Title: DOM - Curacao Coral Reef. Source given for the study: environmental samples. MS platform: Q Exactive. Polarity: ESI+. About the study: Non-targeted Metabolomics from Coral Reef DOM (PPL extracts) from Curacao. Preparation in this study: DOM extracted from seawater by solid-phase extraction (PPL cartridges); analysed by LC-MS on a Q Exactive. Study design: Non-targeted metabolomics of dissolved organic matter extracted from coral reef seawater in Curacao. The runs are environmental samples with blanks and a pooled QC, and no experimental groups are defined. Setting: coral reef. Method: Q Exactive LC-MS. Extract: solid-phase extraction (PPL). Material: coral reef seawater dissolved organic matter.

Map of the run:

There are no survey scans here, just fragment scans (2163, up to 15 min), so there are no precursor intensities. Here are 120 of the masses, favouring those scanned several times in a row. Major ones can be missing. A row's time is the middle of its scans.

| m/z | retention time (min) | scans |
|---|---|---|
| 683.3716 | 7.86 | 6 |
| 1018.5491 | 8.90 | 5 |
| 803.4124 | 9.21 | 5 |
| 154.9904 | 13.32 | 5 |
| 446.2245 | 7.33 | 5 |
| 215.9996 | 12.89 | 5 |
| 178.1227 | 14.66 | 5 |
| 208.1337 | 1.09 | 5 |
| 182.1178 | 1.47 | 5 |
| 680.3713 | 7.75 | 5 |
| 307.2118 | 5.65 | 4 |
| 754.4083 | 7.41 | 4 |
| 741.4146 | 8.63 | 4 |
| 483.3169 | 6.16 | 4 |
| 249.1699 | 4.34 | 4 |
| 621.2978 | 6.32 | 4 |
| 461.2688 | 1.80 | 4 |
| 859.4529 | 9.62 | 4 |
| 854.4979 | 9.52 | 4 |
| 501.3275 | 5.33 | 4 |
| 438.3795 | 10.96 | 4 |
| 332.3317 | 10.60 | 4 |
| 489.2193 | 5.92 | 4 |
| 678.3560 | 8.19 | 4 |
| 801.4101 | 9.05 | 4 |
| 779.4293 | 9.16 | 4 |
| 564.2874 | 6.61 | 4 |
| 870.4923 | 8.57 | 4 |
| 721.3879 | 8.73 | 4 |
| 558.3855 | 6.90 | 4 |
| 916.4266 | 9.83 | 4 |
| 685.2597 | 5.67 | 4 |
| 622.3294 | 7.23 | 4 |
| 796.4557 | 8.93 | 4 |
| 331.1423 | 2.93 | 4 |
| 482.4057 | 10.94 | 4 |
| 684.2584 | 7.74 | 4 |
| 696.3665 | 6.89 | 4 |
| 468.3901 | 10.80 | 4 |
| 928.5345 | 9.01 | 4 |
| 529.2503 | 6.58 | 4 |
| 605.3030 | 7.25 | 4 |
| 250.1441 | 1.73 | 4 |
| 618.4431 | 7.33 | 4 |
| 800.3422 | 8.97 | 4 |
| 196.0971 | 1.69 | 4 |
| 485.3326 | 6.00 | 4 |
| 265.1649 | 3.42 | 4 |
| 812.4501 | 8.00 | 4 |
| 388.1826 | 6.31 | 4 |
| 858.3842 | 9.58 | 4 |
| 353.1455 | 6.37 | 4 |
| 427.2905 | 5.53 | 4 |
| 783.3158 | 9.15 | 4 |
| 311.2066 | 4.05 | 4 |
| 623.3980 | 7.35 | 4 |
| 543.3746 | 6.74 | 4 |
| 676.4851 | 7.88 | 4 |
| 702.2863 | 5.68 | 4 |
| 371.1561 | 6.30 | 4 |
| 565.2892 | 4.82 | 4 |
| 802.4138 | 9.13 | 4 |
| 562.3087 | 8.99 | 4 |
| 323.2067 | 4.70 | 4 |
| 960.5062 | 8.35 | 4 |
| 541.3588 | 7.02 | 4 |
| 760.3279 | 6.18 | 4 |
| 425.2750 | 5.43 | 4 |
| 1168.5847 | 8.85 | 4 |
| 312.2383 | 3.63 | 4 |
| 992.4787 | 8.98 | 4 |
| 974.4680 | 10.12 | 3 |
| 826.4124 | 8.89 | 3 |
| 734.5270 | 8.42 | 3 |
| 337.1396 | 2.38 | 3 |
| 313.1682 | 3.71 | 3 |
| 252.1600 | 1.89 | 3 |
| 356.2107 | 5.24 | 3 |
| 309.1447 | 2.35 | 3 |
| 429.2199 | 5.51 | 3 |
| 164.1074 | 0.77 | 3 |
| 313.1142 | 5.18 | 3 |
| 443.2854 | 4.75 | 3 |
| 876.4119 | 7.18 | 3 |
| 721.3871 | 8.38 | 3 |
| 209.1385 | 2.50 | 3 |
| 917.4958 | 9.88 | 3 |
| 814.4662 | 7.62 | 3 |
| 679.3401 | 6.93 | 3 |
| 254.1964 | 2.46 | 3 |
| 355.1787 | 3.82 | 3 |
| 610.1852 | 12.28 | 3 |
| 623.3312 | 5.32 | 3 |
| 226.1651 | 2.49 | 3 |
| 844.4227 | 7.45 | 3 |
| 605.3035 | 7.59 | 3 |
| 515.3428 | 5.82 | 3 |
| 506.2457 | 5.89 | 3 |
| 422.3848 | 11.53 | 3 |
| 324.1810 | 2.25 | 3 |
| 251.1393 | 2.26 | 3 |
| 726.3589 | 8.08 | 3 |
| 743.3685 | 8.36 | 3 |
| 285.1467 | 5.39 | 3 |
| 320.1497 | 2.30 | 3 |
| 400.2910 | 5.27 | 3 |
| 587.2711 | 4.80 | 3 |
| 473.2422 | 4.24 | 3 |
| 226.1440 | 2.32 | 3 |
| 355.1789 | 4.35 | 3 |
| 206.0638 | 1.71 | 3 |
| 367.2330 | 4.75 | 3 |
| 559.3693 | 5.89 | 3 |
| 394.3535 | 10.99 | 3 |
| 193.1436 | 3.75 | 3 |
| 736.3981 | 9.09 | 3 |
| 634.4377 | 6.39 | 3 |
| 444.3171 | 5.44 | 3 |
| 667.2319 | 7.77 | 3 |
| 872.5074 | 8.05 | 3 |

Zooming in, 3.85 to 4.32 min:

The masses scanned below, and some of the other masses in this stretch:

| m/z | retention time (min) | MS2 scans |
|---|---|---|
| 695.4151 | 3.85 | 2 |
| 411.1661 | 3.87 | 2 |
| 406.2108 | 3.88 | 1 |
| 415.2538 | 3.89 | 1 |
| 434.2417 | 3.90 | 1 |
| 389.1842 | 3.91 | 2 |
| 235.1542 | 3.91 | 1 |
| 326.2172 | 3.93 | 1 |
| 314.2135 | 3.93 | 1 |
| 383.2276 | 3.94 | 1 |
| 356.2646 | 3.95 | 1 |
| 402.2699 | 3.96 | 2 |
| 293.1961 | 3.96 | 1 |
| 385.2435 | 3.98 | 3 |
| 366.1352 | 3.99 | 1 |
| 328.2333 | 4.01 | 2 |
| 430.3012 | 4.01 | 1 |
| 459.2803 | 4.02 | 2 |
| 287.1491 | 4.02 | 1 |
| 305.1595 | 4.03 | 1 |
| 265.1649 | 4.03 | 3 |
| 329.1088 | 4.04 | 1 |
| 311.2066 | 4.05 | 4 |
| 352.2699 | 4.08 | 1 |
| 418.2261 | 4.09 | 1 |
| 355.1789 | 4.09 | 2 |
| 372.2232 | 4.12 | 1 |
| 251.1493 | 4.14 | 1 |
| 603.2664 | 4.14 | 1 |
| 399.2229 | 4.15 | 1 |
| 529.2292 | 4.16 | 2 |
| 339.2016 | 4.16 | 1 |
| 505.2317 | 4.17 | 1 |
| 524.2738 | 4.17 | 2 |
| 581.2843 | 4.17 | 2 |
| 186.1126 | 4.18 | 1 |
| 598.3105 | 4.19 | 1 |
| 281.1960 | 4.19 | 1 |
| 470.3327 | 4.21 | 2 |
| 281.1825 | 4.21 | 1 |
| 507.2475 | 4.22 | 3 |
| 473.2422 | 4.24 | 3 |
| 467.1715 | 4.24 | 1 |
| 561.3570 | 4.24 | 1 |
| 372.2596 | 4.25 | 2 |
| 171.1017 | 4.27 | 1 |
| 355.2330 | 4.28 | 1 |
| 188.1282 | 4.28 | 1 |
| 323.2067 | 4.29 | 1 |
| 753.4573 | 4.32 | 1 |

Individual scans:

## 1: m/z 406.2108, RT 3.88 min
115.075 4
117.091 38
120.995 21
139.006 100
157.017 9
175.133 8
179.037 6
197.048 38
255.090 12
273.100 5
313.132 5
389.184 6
Likely formula C15H32O9S ([M+NH4]+, ion C15H36NO9S+).
Peak assignments: 389.184 = C15H33O9S+ loss of NH3 | 313.132 = C12H25O7S+ | 273.100 = C9H21O7S+ | 197.048 = C6H13O5S+ | 179.037 = C6H11O4S+ | 175.133 = C9H19O3+ | 157.017 = C3H9O5S+ | 139.006 = C3H7O4S+ | 120.995 = C3H5O3S+ | 117.091 = C6H13O2+
Ranked candidates for C15H32O9S [M+NH4]+: CC(CO)OCC(C)OCC(C)OCC(C)OCC(O)CS(=O)(=O)O (in silico) 6% | CC(O)COC(C)COC(C)COC(C)COCC(O)CS(=O)(=O)O (in silico) 4% | something else 90%

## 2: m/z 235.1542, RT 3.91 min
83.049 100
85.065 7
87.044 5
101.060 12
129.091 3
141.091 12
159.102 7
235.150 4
Ion formula C11H23O5+; adduct and structure open.
Peak assignments: 159.102 = C8H15O3+ loss of C3H8O2 | 141.091 = C8H13O2+ | 101.060 = C5H9O2+ | 87.044 = C4H7O2+ | 85.065 = C5H9O+ | 83.049 = C5H7O+

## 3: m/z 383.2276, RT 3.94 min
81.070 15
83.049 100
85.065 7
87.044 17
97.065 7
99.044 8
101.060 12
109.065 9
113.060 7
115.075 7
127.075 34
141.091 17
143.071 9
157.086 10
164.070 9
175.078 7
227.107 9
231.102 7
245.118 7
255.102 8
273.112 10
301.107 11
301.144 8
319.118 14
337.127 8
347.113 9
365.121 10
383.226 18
Fragments with one fitting formula: 157.086 C8H13O3+, 143.071 C7H11O3+, 141.091 C8H13O2+, 127.075 C7H11O2+, 113.060 C6H9O2+, 109.065 C7H9O+, 101.060 C5H9O2+, 99.044 C5H7O2+, 97.065 C6H9O+, 87.044 C4H7O2+, 85.065 C5H9O+, 83.049 C5H7O+, 81.070 C6H9+. Tentative formulas, best first: C17H35O9+ 0.21. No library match.

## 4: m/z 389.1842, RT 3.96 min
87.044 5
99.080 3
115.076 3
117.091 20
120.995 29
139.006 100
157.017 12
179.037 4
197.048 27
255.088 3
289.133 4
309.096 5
Comes out with scan 1, and the two masses fit one molecule, C15H32O9S, as [M+NH4]+ there and [M+H]+ here. The ion is then C15H33O9S+.
Peak assignments: 197.048 = C6H13O5S+ | 179.037 = C6H11O4S+ | 157.017 = C3H9O5S+ | 139.006 = C3H7O4S+ | 120.995 = C3H5O3S+ | 117.091 = C6H13O2+ | 87.044 = C4H7O2+

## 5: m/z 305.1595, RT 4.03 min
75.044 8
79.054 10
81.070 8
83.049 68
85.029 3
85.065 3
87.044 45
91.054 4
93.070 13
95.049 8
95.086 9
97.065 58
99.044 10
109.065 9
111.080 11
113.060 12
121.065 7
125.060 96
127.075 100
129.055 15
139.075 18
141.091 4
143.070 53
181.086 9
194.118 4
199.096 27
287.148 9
Best ion formula, uncertain: C14H25O7+.
Peak assignments: 199.096 = C10H15O4+ | 143.070 = C7H11O3+ | 139.075 = C8H11O2+ | 129.055 = C6H9O3+ | 127.075 = C7H11O2+ | 125.060 = C7H9O2+ | 121.065 = C8H9O+ | 113.060 = C6H9O2+ | 111.080 = C7H11O+ | 109.065 = C7H9O+ | 99.044 = C5H7O2+ | 97.065 = C6H9O+ | 95.086 = C7H11+ | 95.049 = C6H7O+ | 93.070 = C7H9+ | 87.044 = C4H7O2+ | 83.049 = C5H7O+ | 81.070 = C6H9+ | 79.054 = C6H7+ | 75.044 = C3H7O2+

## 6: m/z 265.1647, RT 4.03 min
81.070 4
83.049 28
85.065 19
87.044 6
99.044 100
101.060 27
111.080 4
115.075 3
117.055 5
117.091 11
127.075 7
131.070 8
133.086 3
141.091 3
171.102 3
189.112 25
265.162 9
Ion formula C12H25O6+; adduct and structure open.
Peak assignments: 265.162 = precursor | 189.112 = C9H17O4+ loss of C3H8O2 | 131.070 = C6H11O3+ | 127.075 = C7H11O2+ | 117.091 = C6H13O2+ | 117.055 = C5H9O3+ | 111.080 = C7H11O+ | 101.060 = C5H9O2+ | 99.044 = C5H7O2+ | 87.044 = C4H7O2+ | 85.065 = C5H9O+ | 83.049 = C5H7O+ | 81.070 = C6H9+

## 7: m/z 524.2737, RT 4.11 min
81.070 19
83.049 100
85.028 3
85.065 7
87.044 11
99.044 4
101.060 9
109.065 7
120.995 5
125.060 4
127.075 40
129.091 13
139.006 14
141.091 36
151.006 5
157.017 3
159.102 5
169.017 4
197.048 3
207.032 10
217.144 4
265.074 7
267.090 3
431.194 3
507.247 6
Best ion formula, uncertain: C20H46NO12S+.
Peak assignments: 507.247 = C20H43O12S+ loss of NH3 | 265.074 = C10H17O6S+ | 207.032 = C7H11O5S+ | 159.102 = C8H15O3+ | 151.006 = C4H7O4S+ | 141.091 = C8H13O2+ | 139.006 = C3H7O4S+ | 129.091 = C7H13O2+ | 127.075 = C7H11O2+ | 120.995 = C3H5O3S+ | 109.065 = C7H9O+ | 101.060 = C5H9O2+ | 99.044 = C5H7O2+ | 87.044 = C4H7O2+ | 85.065 = C5H9O+ | 83.049 = C5H7O+ | 81.070 = C6H9+

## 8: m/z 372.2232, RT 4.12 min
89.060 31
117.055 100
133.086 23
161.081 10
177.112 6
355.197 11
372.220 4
[M+NH4]+ of C15H30O9, probably COC(=O)COCCOCCOCCOCCOCCOCCO.
Peak assignments: 372.220 = precursor | 355.197 = C15H31O9+ loss of NH3 | 177.112 = C8H17O4+ (piece *CCOCCOCCOCCO) | 161.081 = C7H13O4+ | 133.086 = C6H13O3+ (piece *CCOCCOCCO) | 117.055 = C5H9O3+ | 89.060 = C4H9O2+ (piece *CCOCCO)
Ranked candidates for C15H30O9 [M+NH4]+: COC(=O)COCCOCCOCCOCCOCCOCCO 73% | O=C(O)CCOCCOCCOCCOCCOCCOCCO 5% | something else 22%

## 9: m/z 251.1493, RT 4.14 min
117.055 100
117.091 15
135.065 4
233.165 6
Likely formula C11H22O6 ([M+H]+, ion C11H23O6+).
Peak assignments: 135.065 = C5H11O4+ | 117.091 = C6H13O2+ | 117.055 = C5H9O3+

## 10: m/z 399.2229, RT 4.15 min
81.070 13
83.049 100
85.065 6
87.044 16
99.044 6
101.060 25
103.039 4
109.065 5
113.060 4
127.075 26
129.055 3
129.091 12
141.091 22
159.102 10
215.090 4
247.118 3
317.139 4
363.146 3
Likely formula C17H34O10 ([M+H]+, ion C17H35O10+).
Peak assignments: 159.102 = C8H15O3+ | 141.091 = C8H13O2+ | 129.091 = C7H13O2+ | 127.075 = C7H11O2+ | 113.060 = C6H9O2+ | 109.065 = C7H9O+ | 103.039 = C4H7O3+ | 101.060 = C5H9O2+ | 99.044 = C5H7O2+ | 87.044 = C4H7O2+ | 85.065 = C5H9O+ | 83.049 = C5H7O+ | 81.070 = C6H9+

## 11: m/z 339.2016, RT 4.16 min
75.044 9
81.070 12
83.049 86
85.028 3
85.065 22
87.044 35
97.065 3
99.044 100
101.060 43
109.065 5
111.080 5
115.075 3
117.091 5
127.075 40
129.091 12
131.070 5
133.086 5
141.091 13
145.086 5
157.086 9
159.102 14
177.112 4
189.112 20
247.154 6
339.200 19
Likely formula C15H30O8 ([M+H]+, ion C15H31O8+).
Peak assignments: 339.200 = precursor | 247.154 = C12H23O5+ loss of C3H8O3 | 189.112 = C9H17O4+ | 177.112 = C8H17O4+ | 159.102 = C8H15O3+ | 157.086 = C8H13O3+ | 145.086 = C7H13O3+ | 141.091 = C8H13O2+ | 133.086 = C6H13O3+ | 131.070 = C6H11O3+ | 129.091 = C7H13O2+ | 127.075 = C7H11O2+ | 117.091 = C6H13O2+ | 111.080 = C7H11O+ | 109.065 = C7H9O+ | 101.060 = C5H9O2+ | 99.044 = C5H7O2+ | 87.044 = C4H7O2+ | 85.065 = C5H9O+ | 83.049 = C5H7O+ | 81.070 = C6H9+ | 75.044 = C3H7O2+

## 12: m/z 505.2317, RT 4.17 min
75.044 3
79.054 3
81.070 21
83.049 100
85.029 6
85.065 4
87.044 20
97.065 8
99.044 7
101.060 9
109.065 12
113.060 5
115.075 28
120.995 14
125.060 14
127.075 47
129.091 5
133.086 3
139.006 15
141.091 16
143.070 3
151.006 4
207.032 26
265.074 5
Fragments with one fitting formula: 141.091 C8H13O2+, 127.075 C7H11O2+, 125.060 C7H9O2+, 115.075 C6H11O2+, 109.065 C7H9O+, 101.060 C5H9O2+, 99.044 C5H7O2+, 97.065 C6H9O+, 87.044 C4H7O2+, 85.029 C4H5O2+, 83.049 C5H7O+, 81.070 C6H9+. No formula scored well. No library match.

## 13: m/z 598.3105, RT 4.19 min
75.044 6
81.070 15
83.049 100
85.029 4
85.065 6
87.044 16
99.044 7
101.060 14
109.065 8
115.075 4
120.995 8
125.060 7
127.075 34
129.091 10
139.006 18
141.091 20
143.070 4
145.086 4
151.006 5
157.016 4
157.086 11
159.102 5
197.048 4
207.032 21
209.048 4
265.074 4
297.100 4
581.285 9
Fragments with one fitting formula: 157.086 C8H13O3+, 141.091 C8H13O2+, 129.091 C7H13O2+, 127.075 C7H11O2+, 125.060 C7H9O2+, 109.065 C7H9O+, 101.060 C5H9O2+, 99.044 C5H7O2+, 87.044 C4H7O2+, 85.065 C5H9O+, 83.049 C5H7O+, 81.070 C6H9+, 75.044 C3H7O2+. No formula scored well. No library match.

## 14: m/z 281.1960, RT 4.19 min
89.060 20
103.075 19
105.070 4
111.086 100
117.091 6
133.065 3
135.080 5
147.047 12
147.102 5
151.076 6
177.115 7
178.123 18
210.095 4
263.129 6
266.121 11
Likely formula C13H28O6 ([M+H]+, ion C13H29O6+). Much of the strong signal is not assigned to this ion.

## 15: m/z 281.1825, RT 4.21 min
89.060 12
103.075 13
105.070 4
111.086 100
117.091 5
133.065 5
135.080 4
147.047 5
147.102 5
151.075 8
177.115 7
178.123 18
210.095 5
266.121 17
Fragments with one fitting formula: 117.091 C6H13O2+, 103.075 C5H11O2+, 89.060 C4H9O2+. No formula scored well. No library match.

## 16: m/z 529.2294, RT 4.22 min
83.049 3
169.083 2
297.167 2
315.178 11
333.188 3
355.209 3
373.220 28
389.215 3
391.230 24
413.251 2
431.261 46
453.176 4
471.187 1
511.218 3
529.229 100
Best ion formula, uncertain: C20H42NaO12S+. Another ion of the same compound would help confirm this.
Peak assignments: 529.229 = precursor | 511.218 = C20H40NaO11S+ loss of H2O | 453.176 = C17H34NaO10S+ loss of C3H8O2 | 431.261 = C20H40NaO8+ loss of H2O4S | 391.230 = C17H36NaO8+ | 389.215 = C17H34NaO8+ | 373.220 = C17H34NaO7+ | 333.188 = C14H30NaO7+ | 315.178 = C14H28NaO6+ | 169.083 = C7H14NaO3+ | 83.049 = C5H7O+

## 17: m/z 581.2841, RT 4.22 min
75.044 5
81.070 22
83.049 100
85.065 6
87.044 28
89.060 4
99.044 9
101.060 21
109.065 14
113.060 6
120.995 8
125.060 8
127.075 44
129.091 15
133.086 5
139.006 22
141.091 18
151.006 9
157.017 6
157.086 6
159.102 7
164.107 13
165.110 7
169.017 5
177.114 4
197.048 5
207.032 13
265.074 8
Fragments with one fitting formula: 164.107 C10H14NO+, 159.102 C8H15O3+, 157.086 C8H13O3+, 141.091 C8H13O2+, 129.091 C7H13O2+, 127.075 C7H11O2+, 125.060 C7H9O2+, 113.060 C6H9O2+, 109.065 C7H9O+, 101.060 C5H9O2+, 99.044 C5H7O2+, 87.044 C4H7O2+, 85.065 C5H9O+, 83.049 C5H7O+, 81.070 C6H9+. No formula scored well. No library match.

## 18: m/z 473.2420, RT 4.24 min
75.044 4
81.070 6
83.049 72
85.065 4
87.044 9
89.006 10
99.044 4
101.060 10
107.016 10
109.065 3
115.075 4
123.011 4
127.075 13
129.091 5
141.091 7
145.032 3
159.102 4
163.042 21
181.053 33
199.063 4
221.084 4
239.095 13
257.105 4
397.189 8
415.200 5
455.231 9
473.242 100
Losses from the precursor: H2O to 455.231. Fragments with one fitting formula: 159.102 C8H15O3+, 141.091 C8H13O2+, 129.091 C7H13O2+, 127.075 C7H11O2+, 115.075 C6H11O2+, 101.060 C5H9O2+, 99.044 C5H7O2+, 87.044 C4H7O2+, 85.065 C5H9O+, 83.049 C5H7O+, 81.070 C6H9+, 75.044 C3H7O2+. Tentative formulas, best first: C20H41O10S+ 0.24. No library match.

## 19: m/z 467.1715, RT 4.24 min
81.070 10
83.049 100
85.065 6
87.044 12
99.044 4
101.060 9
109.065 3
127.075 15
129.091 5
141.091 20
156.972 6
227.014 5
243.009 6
Fragments with one fitting formula: 141.091 C8H13O2+, 127.075 C7H11O2+, 101.060 C5H9O2+, 87.044 C4H7O2+, 85.065 C5H9O+, 83.049 C5H7O+, 81.070 C6H9+. Tentative formulas, best first: C21H32NaO8S+ 0.14. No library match.

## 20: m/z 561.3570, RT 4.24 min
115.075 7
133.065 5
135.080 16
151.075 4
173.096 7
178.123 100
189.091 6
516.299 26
Losses from the precursor: C2H7N to 516.299. Fragments with one fitting formula: 135.080 C9H11O+, 115.075 C6H11O2+. Tentative formulas, best first: C28H53N2O7S+ 0.10. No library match.

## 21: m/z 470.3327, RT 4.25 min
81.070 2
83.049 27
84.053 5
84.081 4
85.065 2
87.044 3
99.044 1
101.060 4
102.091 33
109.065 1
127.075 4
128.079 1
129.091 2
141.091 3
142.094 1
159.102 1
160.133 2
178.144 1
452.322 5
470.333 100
Precursor ion composition C22H48NO9+; no structure assigned.
Peak assignments: 470.333 = precursor | 452.322 = C22H46NO8+ loss of H2O | 160.133 = C8H18NO2+ | 141.091 = C8H13O2+ | 129.091 = C7H13O2+ | 127.075 = C7H11O2+ | 102.091 = C5H12NO+ | 101.060 = C5H9O2+ | 87.044 = C4H7O2+ | 85.065 = C5H9O+ | 84.081 = C5H10N+ | 83.049 = C5H7O+ | 81.070 = C6H9+

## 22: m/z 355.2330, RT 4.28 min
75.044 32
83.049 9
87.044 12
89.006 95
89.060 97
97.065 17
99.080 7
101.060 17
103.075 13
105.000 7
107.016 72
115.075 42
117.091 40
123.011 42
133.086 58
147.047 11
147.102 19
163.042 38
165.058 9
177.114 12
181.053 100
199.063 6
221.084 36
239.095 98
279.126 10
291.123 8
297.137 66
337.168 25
Best ion formula, uncertain: C16H35O8+.

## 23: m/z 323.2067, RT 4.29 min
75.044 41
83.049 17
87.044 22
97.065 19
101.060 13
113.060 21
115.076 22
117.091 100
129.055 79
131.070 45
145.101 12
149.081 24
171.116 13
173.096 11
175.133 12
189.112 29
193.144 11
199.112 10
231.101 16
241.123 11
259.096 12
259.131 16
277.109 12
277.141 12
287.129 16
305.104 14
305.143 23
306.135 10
Fragments with one fitting formula: 149.081 C6H13O4+, 131.070 C6H11O3+, 117.091 C6H13O2+, 115.076 C6H11O2+, 113.060 C6H9O2+, 101.060 C5H9O2+, 97.065 C6H9O+, 87.044 C4H7O2+, 83.049 C5H7O+, 75.044 C3H7O2+. Tentative formulas, best first: C15H31O7+ 0.47. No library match.

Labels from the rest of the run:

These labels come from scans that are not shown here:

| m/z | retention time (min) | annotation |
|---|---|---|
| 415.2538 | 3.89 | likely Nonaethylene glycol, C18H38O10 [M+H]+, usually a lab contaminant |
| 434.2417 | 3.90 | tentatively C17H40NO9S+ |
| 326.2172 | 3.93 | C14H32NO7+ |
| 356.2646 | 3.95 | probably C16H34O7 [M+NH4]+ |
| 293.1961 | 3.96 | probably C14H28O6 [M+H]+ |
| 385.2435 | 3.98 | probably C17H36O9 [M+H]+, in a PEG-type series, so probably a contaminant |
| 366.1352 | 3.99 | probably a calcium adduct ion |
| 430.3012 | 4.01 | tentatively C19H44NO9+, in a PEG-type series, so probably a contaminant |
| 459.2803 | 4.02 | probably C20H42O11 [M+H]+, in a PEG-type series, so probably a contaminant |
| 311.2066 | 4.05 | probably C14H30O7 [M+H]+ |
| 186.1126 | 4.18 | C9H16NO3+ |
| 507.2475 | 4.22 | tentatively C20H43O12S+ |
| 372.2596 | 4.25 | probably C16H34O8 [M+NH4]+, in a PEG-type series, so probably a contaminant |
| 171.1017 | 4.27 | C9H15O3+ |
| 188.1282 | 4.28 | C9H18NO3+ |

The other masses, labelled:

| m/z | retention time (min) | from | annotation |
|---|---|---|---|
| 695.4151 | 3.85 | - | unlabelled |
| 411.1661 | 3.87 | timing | probably [M+Na]+ of the molecule that gives 389.1842 (C15H32O9S) |
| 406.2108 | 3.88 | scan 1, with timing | probably [M+NH4]+ of the molecule that gives 389.1842 (C15H32O9S) |
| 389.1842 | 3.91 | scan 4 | probably C15H32O9S [M+H]+ |
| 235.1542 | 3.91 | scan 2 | C11H23O5+ |
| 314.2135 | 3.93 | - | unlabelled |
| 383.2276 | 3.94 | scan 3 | unlabelled |
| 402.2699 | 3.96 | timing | probably [M+NH4]+ of the molecule that gives 385.2435 (C17H36O9), in a PEG-type series, so probably a contaminant |
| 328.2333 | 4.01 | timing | probably [M+NH4]+ of the molecule that gives 311.2066 (C14H30O7) |
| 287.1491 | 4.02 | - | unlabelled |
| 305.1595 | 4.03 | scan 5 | tentatively C14H25O7+ |
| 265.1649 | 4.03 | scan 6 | C12H25O6+ |
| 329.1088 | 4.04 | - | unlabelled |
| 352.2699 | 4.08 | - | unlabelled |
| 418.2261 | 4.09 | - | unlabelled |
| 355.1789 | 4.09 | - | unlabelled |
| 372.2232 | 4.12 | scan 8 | likely COC(=O)COCCOCCOCCOCCOCCOCCO, C15H30O9 [M+NH4]+, usually a lab contaminant |
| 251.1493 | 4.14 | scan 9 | probably C11H22O6 [M+H]+ |
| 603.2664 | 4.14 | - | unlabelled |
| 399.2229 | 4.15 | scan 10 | probably C17H34O10 [M+H]+ |
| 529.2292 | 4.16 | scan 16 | tentatively C20H42NaO12S+ |
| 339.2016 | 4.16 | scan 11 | probably C15H30O8 [M+H]+ |
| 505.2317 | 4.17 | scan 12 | unlabelled |
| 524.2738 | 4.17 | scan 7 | tentatively C20H46NO12S+ |
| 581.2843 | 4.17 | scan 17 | unlabelled |
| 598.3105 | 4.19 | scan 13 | unlabelled |
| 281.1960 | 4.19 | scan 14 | probably C13H28O6 [M+H]+ (the spectrum may be mixed) |
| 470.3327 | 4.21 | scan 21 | C22H48NO9+ |
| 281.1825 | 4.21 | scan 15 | unlabelled |
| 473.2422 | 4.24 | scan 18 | unlabelled |
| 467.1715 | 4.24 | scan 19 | unlabelled |
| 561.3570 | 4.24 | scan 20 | unlabelled |
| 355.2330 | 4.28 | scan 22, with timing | probably [M+H]+ of the molecule that gives 372.2596 (C16H34O8), in a PEG-type series, so probably a contaminant |
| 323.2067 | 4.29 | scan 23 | unlabelled |
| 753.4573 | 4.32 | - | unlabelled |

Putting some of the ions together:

- At 3.91 min, 3 masses probably come from one molecule, C15H32O9S: 389.1842 [M+H]+, 411.1661 [M+Na]+ and 406.2108 [M+NH4]+.
- At 3.98 min, 2 masses probably come from one molecule, C17H36O9, in a PEG-type series, so probably a contaminant: 385.2435 [M+H]+ and 402.2699 [M+NH4]+.
- At 4.05 min, 2 masses probably come from one molecule, C14H30O7: 311.2066 [M+H]+ and 328.2333 [M+NH4]+.
- At 4.25 min, 2 masses probably come from one molecule, C16H34O8, in a PEG-type series, so probably a contaminant: 372.2596 [M+NH4]+ and 355.2330 [M+H]+.